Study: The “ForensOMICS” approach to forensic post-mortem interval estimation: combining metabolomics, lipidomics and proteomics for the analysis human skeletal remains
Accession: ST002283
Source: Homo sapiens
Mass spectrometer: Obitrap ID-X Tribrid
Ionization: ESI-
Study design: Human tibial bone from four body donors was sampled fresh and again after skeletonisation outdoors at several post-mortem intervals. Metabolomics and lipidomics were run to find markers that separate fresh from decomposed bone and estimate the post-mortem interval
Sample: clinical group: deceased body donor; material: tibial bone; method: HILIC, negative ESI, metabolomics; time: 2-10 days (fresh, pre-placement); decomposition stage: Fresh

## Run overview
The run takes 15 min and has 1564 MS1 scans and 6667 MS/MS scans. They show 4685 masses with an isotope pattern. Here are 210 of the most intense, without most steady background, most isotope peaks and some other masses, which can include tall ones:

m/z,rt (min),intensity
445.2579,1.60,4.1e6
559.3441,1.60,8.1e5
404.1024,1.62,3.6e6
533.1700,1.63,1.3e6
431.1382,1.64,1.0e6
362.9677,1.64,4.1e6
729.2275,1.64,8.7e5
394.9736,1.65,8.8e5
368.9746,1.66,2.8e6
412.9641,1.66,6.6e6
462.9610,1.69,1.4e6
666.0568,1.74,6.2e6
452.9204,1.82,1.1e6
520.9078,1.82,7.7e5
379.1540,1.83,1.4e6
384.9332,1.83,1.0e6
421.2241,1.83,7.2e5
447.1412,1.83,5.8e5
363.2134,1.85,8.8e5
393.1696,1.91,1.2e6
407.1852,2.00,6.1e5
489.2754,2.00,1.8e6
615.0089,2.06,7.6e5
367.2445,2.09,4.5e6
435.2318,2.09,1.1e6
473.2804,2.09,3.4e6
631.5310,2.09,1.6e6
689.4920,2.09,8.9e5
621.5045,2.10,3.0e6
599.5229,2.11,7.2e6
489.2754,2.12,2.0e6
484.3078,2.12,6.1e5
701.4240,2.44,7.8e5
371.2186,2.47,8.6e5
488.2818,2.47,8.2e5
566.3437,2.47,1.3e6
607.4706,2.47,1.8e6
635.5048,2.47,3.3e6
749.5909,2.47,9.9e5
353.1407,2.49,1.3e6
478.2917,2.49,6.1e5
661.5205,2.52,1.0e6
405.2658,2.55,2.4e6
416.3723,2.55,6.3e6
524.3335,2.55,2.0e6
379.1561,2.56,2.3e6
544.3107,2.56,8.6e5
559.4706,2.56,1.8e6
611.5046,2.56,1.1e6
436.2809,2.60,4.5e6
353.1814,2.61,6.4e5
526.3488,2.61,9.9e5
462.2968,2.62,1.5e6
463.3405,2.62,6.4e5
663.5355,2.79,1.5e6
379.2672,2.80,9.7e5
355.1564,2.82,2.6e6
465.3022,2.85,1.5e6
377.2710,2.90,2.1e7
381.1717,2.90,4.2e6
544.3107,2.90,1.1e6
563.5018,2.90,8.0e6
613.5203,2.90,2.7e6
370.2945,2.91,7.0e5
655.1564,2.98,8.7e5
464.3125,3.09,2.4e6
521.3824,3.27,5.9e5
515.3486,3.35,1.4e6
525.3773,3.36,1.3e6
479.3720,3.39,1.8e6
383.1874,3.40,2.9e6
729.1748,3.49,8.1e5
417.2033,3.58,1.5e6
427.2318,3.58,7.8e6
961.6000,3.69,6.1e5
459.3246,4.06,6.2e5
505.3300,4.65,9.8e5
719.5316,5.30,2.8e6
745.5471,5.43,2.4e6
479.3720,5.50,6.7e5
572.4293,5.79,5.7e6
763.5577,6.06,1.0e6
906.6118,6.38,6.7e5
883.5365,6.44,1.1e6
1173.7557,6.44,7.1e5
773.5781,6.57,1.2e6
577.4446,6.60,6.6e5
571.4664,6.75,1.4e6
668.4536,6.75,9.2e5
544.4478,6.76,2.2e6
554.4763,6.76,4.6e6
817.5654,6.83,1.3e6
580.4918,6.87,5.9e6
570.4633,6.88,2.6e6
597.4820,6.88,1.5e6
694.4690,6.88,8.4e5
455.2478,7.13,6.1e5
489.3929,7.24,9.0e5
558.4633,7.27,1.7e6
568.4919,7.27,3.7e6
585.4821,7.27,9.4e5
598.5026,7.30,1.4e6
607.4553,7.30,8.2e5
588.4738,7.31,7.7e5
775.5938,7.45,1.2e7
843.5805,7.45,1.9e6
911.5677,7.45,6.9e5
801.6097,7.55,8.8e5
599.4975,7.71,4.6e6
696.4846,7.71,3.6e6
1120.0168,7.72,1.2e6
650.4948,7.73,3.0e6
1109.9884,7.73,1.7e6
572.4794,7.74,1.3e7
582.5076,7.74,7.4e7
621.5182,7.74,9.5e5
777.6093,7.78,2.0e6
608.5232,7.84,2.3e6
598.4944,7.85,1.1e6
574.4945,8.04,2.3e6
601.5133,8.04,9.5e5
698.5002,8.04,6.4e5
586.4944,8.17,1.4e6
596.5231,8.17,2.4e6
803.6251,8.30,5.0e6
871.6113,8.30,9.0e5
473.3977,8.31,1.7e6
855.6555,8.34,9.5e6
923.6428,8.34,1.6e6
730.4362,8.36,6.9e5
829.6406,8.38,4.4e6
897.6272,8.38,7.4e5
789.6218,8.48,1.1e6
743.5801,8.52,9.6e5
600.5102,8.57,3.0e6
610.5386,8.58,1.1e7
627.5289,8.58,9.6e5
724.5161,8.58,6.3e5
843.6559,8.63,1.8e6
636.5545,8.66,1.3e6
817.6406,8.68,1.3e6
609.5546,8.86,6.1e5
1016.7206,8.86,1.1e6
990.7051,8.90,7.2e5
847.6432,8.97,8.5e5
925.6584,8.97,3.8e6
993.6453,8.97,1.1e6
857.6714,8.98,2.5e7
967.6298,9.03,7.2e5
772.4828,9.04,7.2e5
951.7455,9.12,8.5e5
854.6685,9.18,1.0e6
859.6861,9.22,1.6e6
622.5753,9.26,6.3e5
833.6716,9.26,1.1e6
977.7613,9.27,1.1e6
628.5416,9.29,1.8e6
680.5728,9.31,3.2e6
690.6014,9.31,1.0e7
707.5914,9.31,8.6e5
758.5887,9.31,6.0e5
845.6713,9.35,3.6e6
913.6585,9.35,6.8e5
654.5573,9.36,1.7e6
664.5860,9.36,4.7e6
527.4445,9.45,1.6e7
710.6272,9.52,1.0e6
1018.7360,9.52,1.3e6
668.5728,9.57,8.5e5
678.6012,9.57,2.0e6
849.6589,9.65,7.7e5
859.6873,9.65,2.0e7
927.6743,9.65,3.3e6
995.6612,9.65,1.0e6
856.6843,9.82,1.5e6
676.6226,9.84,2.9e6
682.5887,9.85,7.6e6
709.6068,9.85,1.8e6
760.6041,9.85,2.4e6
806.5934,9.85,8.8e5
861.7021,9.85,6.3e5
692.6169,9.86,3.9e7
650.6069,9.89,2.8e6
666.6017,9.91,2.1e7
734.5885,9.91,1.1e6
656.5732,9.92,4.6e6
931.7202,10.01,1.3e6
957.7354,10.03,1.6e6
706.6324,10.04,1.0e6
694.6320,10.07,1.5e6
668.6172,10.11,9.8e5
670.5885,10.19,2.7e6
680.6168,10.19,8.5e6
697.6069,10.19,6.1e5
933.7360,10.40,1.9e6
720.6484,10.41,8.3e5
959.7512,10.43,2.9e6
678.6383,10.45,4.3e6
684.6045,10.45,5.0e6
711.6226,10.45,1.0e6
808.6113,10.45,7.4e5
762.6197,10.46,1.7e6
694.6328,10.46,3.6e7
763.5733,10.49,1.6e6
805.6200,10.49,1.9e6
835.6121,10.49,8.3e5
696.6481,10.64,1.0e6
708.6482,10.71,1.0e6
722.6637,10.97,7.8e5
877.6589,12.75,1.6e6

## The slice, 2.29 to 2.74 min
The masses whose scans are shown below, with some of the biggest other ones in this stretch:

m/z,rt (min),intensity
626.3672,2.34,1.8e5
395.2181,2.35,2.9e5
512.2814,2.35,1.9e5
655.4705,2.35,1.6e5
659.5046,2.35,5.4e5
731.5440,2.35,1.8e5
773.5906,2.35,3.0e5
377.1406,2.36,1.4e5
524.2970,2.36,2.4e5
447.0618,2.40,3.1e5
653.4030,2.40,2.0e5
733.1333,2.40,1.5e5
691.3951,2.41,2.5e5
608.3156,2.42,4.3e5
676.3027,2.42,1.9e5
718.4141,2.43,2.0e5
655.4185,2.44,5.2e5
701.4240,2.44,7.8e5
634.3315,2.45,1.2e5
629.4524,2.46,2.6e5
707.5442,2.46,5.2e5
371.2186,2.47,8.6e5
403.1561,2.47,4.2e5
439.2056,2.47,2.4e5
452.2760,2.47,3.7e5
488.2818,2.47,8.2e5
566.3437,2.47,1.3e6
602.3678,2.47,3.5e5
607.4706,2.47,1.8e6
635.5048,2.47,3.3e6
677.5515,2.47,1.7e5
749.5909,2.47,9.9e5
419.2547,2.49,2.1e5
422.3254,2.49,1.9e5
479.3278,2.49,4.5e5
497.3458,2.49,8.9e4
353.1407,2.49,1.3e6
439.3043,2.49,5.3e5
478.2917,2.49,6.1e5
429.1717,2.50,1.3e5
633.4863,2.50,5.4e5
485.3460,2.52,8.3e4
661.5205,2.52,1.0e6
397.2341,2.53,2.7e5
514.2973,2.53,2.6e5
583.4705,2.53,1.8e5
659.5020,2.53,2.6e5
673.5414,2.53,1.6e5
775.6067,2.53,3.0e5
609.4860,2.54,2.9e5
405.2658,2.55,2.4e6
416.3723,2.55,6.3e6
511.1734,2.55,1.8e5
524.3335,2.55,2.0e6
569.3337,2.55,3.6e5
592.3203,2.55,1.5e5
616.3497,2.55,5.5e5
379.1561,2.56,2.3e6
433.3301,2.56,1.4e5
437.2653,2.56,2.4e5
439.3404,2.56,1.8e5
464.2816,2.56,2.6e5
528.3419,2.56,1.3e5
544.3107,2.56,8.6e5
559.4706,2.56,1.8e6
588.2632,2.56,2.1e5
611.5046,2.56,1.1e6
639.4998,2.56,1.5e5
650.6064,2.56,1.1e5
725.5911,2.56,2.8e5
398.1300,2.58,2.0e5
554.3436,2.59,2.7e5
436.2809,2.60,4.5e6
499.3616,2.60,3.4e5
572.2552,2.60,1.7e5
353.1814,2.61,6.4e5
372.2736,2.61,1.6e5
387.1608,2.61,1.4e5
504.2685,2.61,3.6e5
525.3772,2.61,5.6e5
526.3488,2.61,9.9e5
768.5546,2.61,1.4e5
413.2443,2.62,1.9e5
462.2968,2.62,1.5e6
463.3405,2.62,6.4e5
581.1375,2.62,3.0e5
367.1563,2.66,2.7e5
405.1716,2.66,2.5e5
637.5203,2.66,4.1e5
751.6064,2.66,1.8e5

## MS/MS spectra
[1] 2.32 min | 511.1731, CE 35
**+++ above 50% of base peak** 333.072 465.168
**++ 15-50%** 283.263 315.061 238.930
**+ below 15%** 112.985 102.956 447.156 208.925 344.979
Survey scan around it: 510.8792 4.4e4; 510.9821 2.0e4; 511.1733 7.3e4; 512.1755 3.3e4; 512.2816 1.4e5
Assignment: Losses from the precursor: CH2O2 to 465.168. The spectrum may be mixed.

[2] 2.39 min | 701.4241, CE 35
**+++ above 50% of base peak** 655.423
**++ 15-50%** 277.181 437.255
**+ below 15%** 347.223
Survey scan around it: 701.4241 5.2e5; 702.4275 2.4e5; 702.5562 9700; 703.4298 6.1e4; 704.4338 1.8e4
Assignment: Composition C40H61O10-; not identified further.
Fragment ions: m/z 655.423 C39H59O8- (loss of CH2O2); m/z 437.255 C24H37O7-; m/z 347.223 C21H31O4-; m/z 277.181 C17H25O3-

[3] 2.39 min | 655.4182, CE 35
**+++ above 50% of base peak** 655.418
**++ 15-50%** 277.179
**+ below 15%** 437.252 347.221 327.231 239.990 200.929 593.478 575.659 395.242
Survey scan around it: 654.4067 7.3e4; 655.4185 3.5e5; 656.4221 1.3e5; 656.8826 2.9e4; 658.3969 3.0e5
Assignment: Appears at about the same time as scan 2, and the two masses fit one molecule, C39H60O8, as [M+HCOO]- there and [M-H]- here. Tentatively CC(C)(C)c1cc(CCC(=O)OCC(CO)(CO)COC(=O)CCc2cc(C(C)(C)C)c(O)c(C(C)(C)C)c2)cc(C(C)(C)C)c1O (C39H60O8, [M-H]-). Likely class: Benzene and substituted derivatives.
Ranked candidates for C39H60O8 [M-H]-: CC(C)(C)c1cc(CCC(=O)OCC(CO)(CO)COC(=O)CCc2cc(C(C)(C)C)c(O)c(C(C)(C)C)c2)cc(C(C)(C)C)c1O 58%; none of these 42%
Fragment ions: m/z 655.418 C39H59O8- (precursor); m/z 437.252 C24H37O7-; m/z 395.242 C22H35O6-; m/z 347.221 C21H31O4-; m/z 327.231 C22H31O2-; m/z 277.179 C17H25O3-

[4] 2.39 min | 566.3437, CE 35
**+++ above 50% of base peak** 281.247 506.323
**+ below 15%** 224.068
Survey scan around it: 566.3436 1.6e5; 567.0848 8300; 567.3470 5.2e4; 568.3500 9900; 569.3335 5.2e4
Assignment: Fragments are those of a lysophosphatidylcholine. Mass fits LPC 18:1, C26H52NO7P, as [M+HCOO]-.
Fragment ions: m/z 506.323 C25H49NO7P- (loss of C2H4O2); m/z 281.247 C18H33O2-; m/z 224.068 C7H15NO5P-

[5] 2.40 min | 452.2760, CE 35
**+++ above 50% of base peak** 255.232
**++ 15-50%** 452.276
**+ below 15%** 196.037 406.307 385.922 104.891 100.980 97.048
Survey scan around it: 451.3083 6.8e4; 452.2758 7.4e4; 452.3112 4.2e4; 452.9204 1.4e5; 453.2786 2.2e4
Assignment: Tentative composition C21H43NO7P-. The spectrum may be mixed.
Fragment ions: m/z 452.276 C21H43NO7P- (precursor); m/z 255.232 C16H31O2-; m/z 196.037 C5H11NO5P-

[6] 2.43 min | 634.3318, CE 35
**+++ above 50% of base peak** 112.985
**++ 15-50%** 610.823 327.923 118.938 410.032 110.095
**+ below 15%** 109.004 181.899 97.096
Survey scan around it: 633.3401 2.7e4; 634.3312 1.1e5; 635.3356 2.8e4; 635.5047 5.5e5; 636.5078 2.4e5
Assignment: Elutes with scan 4, and the two masses fit one molecule, C26H52NO7P, as [M+HCOO]- there and [M+HCOO+HCOONa]- here. That would make the ion C28H54NNaO11P-.
Fragment ions: m/z 112.985 C2H2NaO4-; m/z 110.095 C5H13NNa-

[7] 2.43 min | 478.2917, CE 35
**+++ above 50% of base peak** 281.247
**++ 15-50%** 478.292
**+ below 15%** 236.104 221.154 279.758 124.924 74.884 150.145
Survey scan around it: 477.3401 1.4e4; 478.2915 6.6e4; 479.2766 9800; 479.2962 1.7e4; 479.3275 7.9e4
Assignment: Tentatively the lipid LPE 18:1 (C23H46NO7P, [M-H]-).
Fragment ions: m/z 478.292 C23H45NO7P- (precursor); m/z 281.247 C18H33O2-; m/z 236.104 C9H19NO4P-; m/z 221.154 C14H21O2-

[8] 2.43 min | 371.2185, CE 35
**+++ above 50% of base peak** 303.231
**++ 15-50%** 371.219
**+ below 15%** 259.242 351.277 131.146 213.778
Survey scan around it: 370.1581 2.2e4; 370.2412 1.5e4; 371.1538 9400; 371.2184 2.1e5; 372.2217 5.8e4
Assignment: Tentative formulas, best first: C23H31O4-, score 0.21.

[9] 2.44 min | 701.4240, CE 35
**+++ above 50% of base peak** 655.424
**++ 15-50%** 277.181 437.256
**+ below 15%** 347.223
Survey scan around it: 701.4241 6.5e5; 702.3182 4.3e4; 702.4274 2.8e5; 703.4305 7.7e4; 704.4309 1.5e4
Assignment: Comes out with scan 3, and the two masses fit one molecule, C39H60O8, as [M-H]- there and [M+HCOO]- here. That would make the ion C40H61O10-.
Fragment ions: m/z 655.424 C39H59O8- (loss of CH2O2); m/z 437.256 C24H37O7-; m/z 347.223 C21H31O4-; m/z 277.181 C17H25O3-

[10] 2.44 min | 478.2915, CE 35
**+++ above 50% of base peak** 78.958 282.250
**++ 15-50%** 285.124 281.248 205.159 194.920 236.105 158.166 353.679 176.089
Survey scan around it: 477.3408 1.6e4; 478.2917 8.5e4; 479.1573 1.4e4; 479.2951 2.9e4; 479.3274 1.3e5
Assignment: Composition C23H45NO7P-; not identified further. This scan alone may not settle the call.

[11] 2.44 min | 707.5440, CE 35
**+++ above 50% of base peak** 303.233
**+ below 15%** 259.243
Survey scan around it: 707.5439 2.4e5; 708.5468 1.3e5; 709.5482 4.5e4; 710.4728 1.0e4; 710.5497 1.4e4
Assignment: Tentative formulas, best first: C42H75O8-, score 0.80; C37H75N2O10-, score 0.09. Top candidate: [M-H]- of C42H76O8. If C42H75O8-: fragments: 303.233 C20H31O2-, 259.243 C19H31-.

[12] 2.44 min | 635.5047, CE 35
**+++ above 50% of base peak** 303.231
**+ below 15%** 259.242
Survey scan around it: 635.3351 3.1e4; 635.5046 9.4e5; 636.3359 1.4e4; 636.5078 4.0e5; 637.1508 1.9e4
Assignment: Tentatively CCC=CCC=CCC=CCC=CCCCCCCC(=O)OC(C=CCC=CCC=CCCCCC)CCCCCCCC(=O)O or a related isomer (C42H68O4, [M-H]-).
Fragment ions: m/z 303.231 C20H31O2-; m/z 259.242 C19H31-

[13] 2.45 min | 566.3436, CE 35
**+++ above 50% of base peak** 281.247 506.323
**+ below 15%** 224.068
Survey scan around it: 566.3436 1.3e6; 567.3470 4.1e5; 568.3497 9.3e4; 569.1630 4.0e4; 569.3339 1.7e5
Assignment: Fragments are those of a lysophosphatidylcholine. Mass fits LPC 18:1, C26H52NO7P, as [M+HCOO]-.
Fragment ions: m/z 506.323 C25H49NO7P- (loss of C2H4O2); m/z 281.247 C18H33O2-; m/z 224.068 C7H15NO5P-

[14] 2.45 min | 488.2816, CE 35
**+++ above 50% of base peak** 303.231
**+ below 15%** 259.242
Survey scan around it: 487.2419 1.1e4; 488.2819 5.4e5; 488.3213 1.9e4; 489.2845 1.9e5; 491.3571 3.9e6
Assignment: Tentative formulas, best first: C31H38NO4-, score 0.35; C24H42NO9-, score 0.19.

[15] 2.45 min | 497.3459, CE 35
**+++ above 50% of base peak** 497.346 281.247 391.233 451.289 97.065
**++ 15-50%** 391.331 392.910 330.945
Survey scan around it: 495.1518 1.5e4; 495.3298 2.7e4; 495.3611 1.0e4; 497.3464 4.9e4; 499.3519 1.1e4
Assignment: Composition C28H49O7-; not identified further. This scan alone may not settle the call. Some main peaks are unassigned, so the spectrum may be mixed.

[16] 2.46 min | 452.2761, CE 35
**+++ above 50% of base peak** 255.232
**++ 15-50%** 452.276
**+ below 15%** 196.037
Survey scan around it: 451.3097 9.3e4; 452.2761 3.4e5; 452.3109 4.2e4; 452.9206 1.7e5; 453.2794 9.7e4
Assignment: Level 3: LPE 16:0 | C21H44NO7P | [M-H]-. Branching and the place of the chain on the backbone are not determined.
Fragment ions: m/z 452.276 C21H43NO7P- (precursor); m/z 255.232 C16H31O2-; m/z 196.037 C5H11NO5P-

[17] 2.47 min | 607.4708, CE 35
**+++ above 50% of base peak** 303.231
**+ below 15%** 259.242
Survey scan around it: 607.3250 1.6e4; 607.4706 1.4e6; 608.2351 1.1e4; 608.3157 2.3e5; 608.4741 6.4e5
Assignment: Composition C40H63O4-; not identified further. Likely class: Fatty Acyls.
Fragment ions: m/z 303.231 C20H31O2-; m/z 259.242 C19H31-

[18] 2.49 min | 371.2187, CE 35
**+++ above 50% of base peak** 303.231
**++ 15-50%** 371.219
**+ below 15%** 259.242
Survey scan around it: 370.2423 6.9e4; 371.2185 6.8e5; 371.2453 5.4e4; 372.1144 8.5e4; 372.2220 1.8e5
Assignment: Tentative formulas, best first: C23H31O4-, score 0.40.

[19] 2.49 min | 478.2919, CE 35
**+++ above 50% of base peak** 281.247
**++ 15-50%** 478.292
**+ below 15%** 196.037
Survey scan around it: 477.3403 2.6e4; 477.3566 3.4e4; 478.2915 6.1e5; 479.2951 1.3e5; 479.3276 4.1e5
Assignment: Lipid: LPE 18:1 (C23H46NO7P, [M-H]-).
Fragment ions: m/z 478.292 C23H45NO7P- (precursor); m/z 281.247 C18H33O2-; m/z 196.037 C5H11NO5P-

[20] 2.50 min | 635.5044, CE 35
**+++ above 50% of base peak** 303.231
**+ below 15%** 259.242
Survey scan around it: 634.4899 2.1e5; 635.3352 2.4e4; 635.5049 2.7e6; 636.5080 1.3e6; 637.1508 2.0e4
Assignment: Tentatively CCC=CCC=CCC=CCC=CCCCCCCC(=O)OC(C=CCC=CCC=CCCCCC)CCCCCCCC(=O)O or a related isomer (C42H68O4, [M-H]-).
Fragment ions: m/z 303.231 C20H31O2-; m/z 259.242 C19H31-

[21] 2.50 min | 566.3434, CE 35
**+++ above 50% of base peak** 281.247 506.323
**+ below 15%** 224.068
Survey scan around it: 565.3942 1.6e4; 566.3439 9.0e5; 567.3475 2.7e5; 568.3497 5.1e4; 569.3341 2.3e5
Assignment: Fragments are those of a lysophosphatidylcholine. Mass fits LPC 18:1, C26H52NO7P, as [M+HCOO]-.
Fragment ions: m/z 506.323 C25H49NO7P- (loss of C2H4O2); m/z 281.247 C18H33O2-; m/z 224.068 C7H15NO5P-

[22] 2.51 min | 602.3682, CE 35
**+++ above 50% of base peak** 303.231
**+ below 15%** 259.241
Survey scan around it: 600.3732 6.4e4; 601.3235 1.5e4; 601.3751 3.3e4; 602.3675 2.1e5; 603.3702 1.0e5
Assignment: Tentative formulas, best first: C34H52NO8-, score 0.57. Top candidate: [M-H]- of C34H53NO8. If C34H52NO8-: fragments: 303.231 C20H31O2-, 259.241 C19H31-.

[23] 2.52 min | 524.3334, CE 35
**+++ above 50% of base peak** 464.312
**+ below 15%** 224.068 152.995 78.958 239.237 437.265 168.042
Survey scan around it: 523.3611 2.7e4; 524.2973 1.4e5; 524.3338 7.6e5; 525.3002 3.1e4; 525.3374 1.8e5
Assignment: C25H51NO8P-; most likely C24H50NO6P as [M+HCOO]-. No structure assigned. Likely class: Glycerophospholipids.
Fragment ions: m/z 464.312 C23H47NO6P- (loss of C2H4O2); m/z 437.265 C21H42O7P- (loss of C4H9NO); m/z 239.237 C16H31O-; m/z 224.068 C7H15NO5P-; m/z 168.042 C4H11NO4P-; m/z 152.995 C3H6O5P-; m/z 78.958 O3P-

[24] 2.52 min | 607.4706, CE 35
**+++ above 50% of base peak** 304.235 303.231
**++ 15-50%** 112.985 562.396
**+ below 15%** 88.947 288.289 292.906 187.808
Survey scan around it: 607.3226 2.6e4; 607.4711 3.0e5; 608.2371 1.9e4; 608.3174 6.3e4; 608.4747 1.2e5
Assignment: Tentative composition C40H63O4-. This scan alone may not settle the call. Some main peaks are unassigned, so the spectrum may be mixed.

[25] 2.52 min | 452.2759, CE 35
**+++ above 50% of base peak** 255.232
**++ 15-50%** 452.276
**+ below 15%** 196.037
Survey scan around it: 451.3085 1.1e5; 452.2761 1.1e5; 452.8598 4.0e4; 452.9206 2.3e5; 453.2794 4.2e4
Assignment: Composition C21H43NO7P-; not identified further. Likely class: Glycerophospholipids.
Fragment ions: m/z 452.276 C21H43NO7P- (precursor); m/z 255.232 C16H31O2-; m/z 196.037 C5H11NO5P-

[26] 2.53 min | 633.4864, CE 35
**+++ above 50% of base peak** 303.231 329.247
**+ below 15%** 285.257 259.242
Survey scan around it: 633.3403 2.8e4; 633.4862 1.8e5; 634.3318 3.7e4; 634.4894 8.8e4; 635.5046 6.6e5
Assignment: Composition C42H65O4-; not identified further.
Fragment ions: m/z 329.247 C22H33O2-; m/z 303.231 C20H31O2-; m/z 285.257 C21H33-; m/z 259.242 C19H31-

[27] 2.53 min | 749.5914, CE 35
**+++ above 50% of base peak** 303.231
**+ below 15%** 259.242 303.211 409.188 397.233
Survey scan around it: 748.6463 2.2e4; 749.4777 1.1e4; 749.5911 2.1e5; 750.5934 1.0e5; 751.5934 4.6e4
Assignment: Tentative formulas, best first: C45H81O8-, score 0.56. Top candidate: [M-H]- of C45H82O8. If C45H81O8-: assigned product ions: 397.233 C25H33O4-, 303.231 C20H31O2-, 303.211 C23H27-, 259.242 C19H31-.

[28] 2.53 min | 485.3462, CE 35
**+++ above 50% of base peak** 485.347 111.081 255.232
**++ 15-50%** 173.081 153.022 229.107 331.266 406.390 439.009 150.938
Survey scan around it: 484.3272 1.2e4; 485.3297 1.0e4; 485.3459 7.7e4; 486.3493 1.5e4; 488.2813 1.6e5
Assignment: Composition C27H49O7-; not identified further. This scan alone may not settle the call.
Fragment ions: m/z 485.347 C27H49O7- (precursor); m/z 255.232 C16H31O2-; m/z 229.107 C11H17O5-; m/z 173.081 C8H13O4-; m/z 111.081 C7H11O-

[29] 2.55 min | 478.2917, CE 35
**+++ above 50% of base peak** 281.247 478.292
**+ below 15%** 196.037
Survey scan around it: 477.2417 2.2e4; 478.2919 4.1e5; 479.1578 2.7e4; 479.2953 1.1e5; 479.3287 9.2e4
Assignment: lysophosphatidylethanolamine; LPE 18:1; C23H46NO7P; [M-H]-.
Fragment ions: m/z 478.292 C23H45NO7P- (precursor); m/z 281.247 C18H33O2-; m/z 196.037 C5H11NO5P-

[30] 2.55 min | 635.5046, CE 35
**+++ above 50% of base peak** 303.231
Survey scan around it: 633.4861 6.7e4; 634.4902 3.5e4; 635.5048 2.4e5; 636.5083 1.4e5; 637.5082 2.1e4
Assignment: Tentative formulas, best first: C42H67O4-, score 0.59; C35H72O7P-, score 0.27. Top candidate: [M-H]- of C42H68O4.

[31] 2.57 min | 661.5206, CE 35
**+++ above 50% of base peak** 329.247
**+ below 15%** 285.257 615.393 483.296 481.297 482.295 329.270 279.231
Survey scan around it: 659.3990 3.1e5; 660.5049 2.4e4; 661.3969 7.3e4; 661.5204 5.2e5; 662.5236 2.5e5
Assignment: Tentative composition C44H69O4-.
Ranked candidates for C44H70O4 [M-H]-: CCC=CCC=CCC=CCC=CCC=CCCCCCC(=O)OC(C=CCC=CCC=CCCCCC)CCCCCCCC(=O)O 45%; none of these 55%
Fragment ions: m/z 329.270 C19H37O4-; m/z 329.247 C22H33O2-; m/z 285.257 C21H33-; m/z 279.231 C18H31O2-

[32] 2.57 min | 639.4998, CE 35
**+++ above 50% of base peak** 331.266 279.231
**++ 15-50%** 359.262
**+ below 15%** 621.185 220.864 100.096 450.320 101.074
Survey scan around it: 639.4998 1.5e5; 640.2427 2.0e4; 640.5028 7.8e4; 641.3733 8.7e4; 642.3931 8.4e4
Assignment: C41H67O5-; most likely C41H68O5 as [M-H]-. No structure assigned. This scan alone may not settle the call.
Fragment ions: m/z 331.266 C22H35O2-; m/z 279.231 C18H31O2-

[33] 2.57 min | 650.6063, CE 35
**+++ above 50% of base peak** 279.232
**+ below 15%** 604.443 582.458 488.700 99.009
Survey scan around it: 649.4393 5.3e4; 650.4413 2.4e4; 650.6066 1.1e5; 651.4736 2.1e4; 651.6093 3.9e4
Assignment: Tentative formulas, best first: C41H80NO4-, score 0.52. If C41H80NO4-: assigned ions: 279.232 C18H31O2-, 99.009 C4H3O3-.

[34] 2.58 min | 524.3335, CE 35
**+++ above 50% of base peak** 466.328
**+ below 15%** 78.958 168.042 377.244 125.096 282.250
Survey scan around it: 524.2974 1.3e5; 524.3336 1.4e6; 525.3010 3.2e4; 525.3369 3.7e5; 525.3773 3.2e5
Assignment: C25H51NO8P-; most likely C24H50NO6P as [M+HCOO]-. No structure assigned. Likely class: Glycerophospholipids. This scan alone may not settle the call.
Fragment ions: m/z 466.328 C23H49NO6P- (loss of C2H2O2); m/z 377.244 C19H38O5P-; m/z 168.042 C4H11NO4P-; m/z 125.096 C8H13O-; m/z 78.958 O3P-

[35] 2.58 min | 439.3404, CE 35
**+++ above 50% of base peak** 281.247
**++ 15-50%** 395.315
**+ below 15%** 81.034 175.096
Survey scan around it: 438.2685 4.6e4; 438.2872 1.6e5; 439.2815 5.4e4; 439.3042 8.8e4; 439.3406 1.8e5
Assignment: C26H47O5-; most likely C26H48O5 as [M-H]-. No structure assigned. This scan alone may not settle the call.
Fragment ions: m/z 395.315 C24H43O4- (loss of C2H4O); m/z 281.247 C18H33O2-; m/z 175.096 C8H15O4-; m/z 81.034 C5H5O-

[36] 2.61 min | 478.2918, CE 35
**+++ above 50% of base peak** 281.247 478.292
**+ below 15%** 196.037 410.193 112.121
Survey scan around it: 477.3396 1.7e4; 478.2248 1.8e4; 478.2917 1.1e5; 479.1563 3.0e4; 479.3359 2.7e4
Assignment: Tentatively the lipid LPE 18:1 (C23H46NO7P, [M-H]-).
Fragment ions: m/z 478.292 C23H45NO7P- (precursor); m/z 281.247 C18H33O2-; m/z 196.037 C5H11NO5P-

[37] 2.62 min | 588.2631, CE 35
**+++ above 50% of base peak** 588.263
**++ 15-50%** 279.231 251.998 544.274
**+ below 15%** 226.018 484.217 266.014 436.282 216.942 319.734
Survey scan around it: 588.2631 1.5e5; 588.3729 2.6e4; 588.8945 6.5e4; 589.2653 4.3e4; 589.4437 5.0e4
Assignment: Losses from the precursor: CO2 to 544.274. Tentative formulas, best first: C31H42NO8S-, score 0.35.

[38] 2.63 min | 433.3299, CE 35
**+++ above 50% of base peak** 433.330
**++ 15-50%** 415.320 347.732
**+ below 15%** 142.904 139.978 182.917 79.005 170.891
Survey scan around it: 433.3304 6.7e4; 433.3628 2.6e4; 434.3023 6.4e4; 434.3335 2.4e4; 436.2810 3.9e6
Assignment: Composition C27H45O4-; not identified further. This scan alone may not settle the call.

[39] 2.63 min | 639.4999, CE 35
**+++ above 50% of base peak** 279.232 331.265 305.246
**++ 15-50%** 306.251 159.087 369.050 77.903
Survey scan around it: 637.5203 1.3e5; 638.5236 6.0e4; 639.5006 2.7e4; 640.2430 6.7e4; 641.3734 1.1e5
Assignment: Tentative composition C41H67O5-.
Fragment ions: m/z 331.265 C22H35O2-; m/z 305.246 C20H33O2-; m/z 279.232 C18H31O2-

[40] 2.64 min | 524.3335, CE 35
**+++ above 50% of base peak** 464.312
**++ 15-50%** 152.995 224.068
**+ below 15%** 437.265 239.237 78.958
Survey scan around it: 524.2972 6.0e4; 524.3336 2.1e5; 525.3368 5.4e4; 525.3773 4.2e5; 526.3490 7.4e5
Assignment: C25H51NO8P-; most likely C24H50NO6P as [M+HCOO]-. No structure assigned. Likely class: Glycerophospholipids.
Fragment ions: m/z 464.312 C23H47NO6P- (loss of C2H4O2); m/z 437.265 C21H42O7P- (loss of C4H9NO); m/z 239.237 C16H31O-; m/z 224.068 C7H15NO5P-; m/z 152.995 C3H6O5P-; m/z 78.958 O3P-

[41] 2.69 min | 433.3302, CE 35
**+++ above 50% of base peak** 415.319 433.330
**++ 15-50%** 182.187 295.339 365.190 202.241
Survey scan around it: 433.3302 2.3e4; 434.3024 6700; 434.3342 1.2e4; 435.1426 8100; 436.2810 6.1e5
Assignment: Composition C27H45O4-; not identified further. This scan alone may not settle the call.

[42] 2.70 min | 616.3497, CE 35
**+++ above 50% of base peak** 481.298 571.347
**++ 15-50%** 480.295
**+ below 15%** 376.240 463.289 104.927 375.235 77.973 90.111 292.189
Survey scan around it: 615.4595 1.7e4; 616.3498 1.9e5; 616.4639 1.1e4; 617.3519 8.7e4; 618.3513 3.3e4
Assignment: Tentative formulas, best first: C27H55NO12P-, score 0.10.

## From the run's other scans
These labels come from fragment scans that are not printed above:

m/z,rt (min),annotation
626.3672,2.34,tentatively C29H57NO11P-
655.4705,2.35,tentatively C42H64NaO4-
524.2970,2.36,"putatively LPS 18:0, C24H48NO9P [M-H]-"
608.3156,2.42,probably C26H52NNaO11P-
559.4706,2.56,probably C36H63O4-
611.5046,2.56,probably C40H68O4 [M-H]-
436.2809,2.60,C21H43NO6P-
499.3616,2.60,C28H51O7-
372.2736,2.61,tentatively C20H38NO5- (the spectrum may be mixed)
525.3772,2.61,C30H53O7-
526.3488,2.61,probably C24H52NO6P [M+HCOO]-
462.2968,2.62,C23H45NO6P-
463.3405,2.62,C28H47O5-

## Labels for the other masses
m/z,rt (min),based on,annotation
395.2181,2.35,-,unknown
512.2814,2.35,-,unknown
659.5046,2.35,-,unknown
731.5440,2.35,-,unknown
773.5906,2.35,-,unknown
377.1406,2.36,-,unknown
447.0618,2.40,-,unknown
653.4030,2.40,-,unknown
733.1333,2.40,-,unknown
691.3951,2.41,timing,"probably [M+Cl]- of the molecule that gives 655.4185 (C39H60O8), usually a lab contaminant"
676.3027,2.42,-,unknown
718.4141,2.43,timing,"probably [M+NO3]- of the molecule that gives 655.4185 (C39H60O8), usually a lab contaminant"
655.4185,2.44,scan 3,"tentatively CC(C)(C)c1cc(CCC(=O)OCC(CO)(CO)COC(=O)CCc2cc(C(C)(C)C)c(O)c(C(C)(C)C)c2)cc(C(C)(C)C)c1O, C39H60O8 [M-H]-, usually a lab contaminant"
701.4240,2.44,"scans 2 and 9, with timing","probably [M+HCOO]- of the molecule that gives 655.4185 (C39H60O8), usually a lab contaminant"
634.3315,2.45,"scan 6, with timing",probably [M+HCOO+HCOONa]- of the molecule that gives 566.3437 (LPC 18:1)
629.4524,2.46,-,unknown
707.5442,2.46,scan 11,unknown
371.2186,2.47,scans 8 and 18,unknown
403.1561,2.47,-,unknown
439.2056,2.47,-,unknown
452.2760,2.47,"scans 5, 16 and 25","LPE 16:0, C21H44NO7P [M-H]-"
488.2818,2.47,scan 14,unknown
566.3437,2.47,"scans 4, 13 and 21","LPC 18:1, C26H52NO7P [M+HCOO]-"
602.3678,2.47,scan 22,unknown
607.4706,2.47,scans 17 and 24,C40H63O4-
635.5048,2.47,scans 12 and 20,"tentatively CCC=CCC=CCC=CCC=CCCCCCCC(=O)OC(C=CCC=CCC=CCCCCC)CCCCCCCC(=O)O or an isomer, C42H68O4 [M-H]-"
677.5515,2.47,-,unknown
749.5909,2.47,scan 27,unknown
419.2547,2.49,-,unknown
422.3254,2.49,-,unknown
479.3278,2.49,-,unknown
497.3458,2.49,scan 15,probably C28H49O7- (the spectrum may be mixed)
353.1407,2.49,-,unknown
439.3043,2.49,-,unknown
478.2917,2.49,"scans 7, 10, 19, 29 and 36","LPE 18:1, C23H46NO7P [M-H]-"
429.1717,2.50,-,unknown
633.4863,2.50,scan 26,C42H65O4-
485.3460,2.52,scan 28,probably C27H49O7-
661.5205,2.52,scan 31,tentatively C44H69O4-
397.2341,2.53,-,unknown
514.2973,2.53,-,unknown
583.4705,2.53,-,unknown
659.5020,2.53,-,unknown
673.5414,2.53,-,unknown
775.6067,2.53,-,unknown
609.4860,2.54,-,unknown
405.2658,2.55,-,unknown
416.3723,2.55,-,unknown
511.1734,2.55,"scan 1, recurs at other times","unknown (perhaps background, or a peak's tail)"
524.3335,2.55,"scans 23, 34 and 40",probably C24H50NO6P [M+HCOO]-
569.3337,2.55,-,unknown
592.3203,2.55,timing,probably [M+HCOO+HCOONa]- of the molecule that gives 524.3335 (C24H50NO6P)
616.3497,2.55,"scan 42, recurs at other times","unknown (perhaps background, or a peak's tail)"
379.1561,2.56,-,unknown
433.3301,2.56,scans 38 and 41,probably C27H45O4-
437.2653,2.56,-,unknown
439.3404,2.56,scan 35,probably C26H48O5 [M-H]-
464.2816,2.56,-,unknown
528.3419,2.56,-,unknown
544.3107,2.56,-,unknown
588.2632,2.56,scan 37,unknown
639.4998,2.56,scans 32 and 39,probably C41H68O5 [M-H]-
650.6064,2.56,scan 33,unknown
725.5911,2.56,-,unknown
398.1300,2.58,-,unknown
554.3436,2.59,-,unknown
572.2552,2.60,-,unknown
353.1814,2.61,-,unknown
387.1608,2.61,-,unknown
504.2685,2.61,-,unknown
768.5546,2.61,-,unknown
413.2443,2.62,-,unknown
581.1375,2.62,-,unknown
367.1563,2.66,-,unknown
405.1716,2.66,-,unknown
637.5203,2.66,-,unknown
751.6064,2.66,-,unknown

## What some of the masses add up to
- At 2.44 min, 4 masses probably come from one molecule, tentatively CC(C)(C)c1cc(CCC(=O)OCC(CO)(CO)COC(=O)CCc2cc(C(C)(C)C)c(O)c(C(C)(C)C)c2)cc(C(C)(C)C)c1O (C39H60O8), usually a lab contaminant: 655.4185 [M-H]-, 701.4240 [M+HCOO]-, 691.3951 [M+Cl]- and 718.4141 [M+NO3]-.
- At 2.47 min, 2 masses probably come from one molecule, LPC 18:1 (C26H52NO7P): 566.3437 [M+HCOO]- and 634.3315 [M+HCOO+HCOONa]-.
- At 2.55 min, 2 masses probably come from one molecule, C24H50NO6P: 524.3335 [M+HCOO]- and 592.3203 [M+HCOO+HCOONa]-.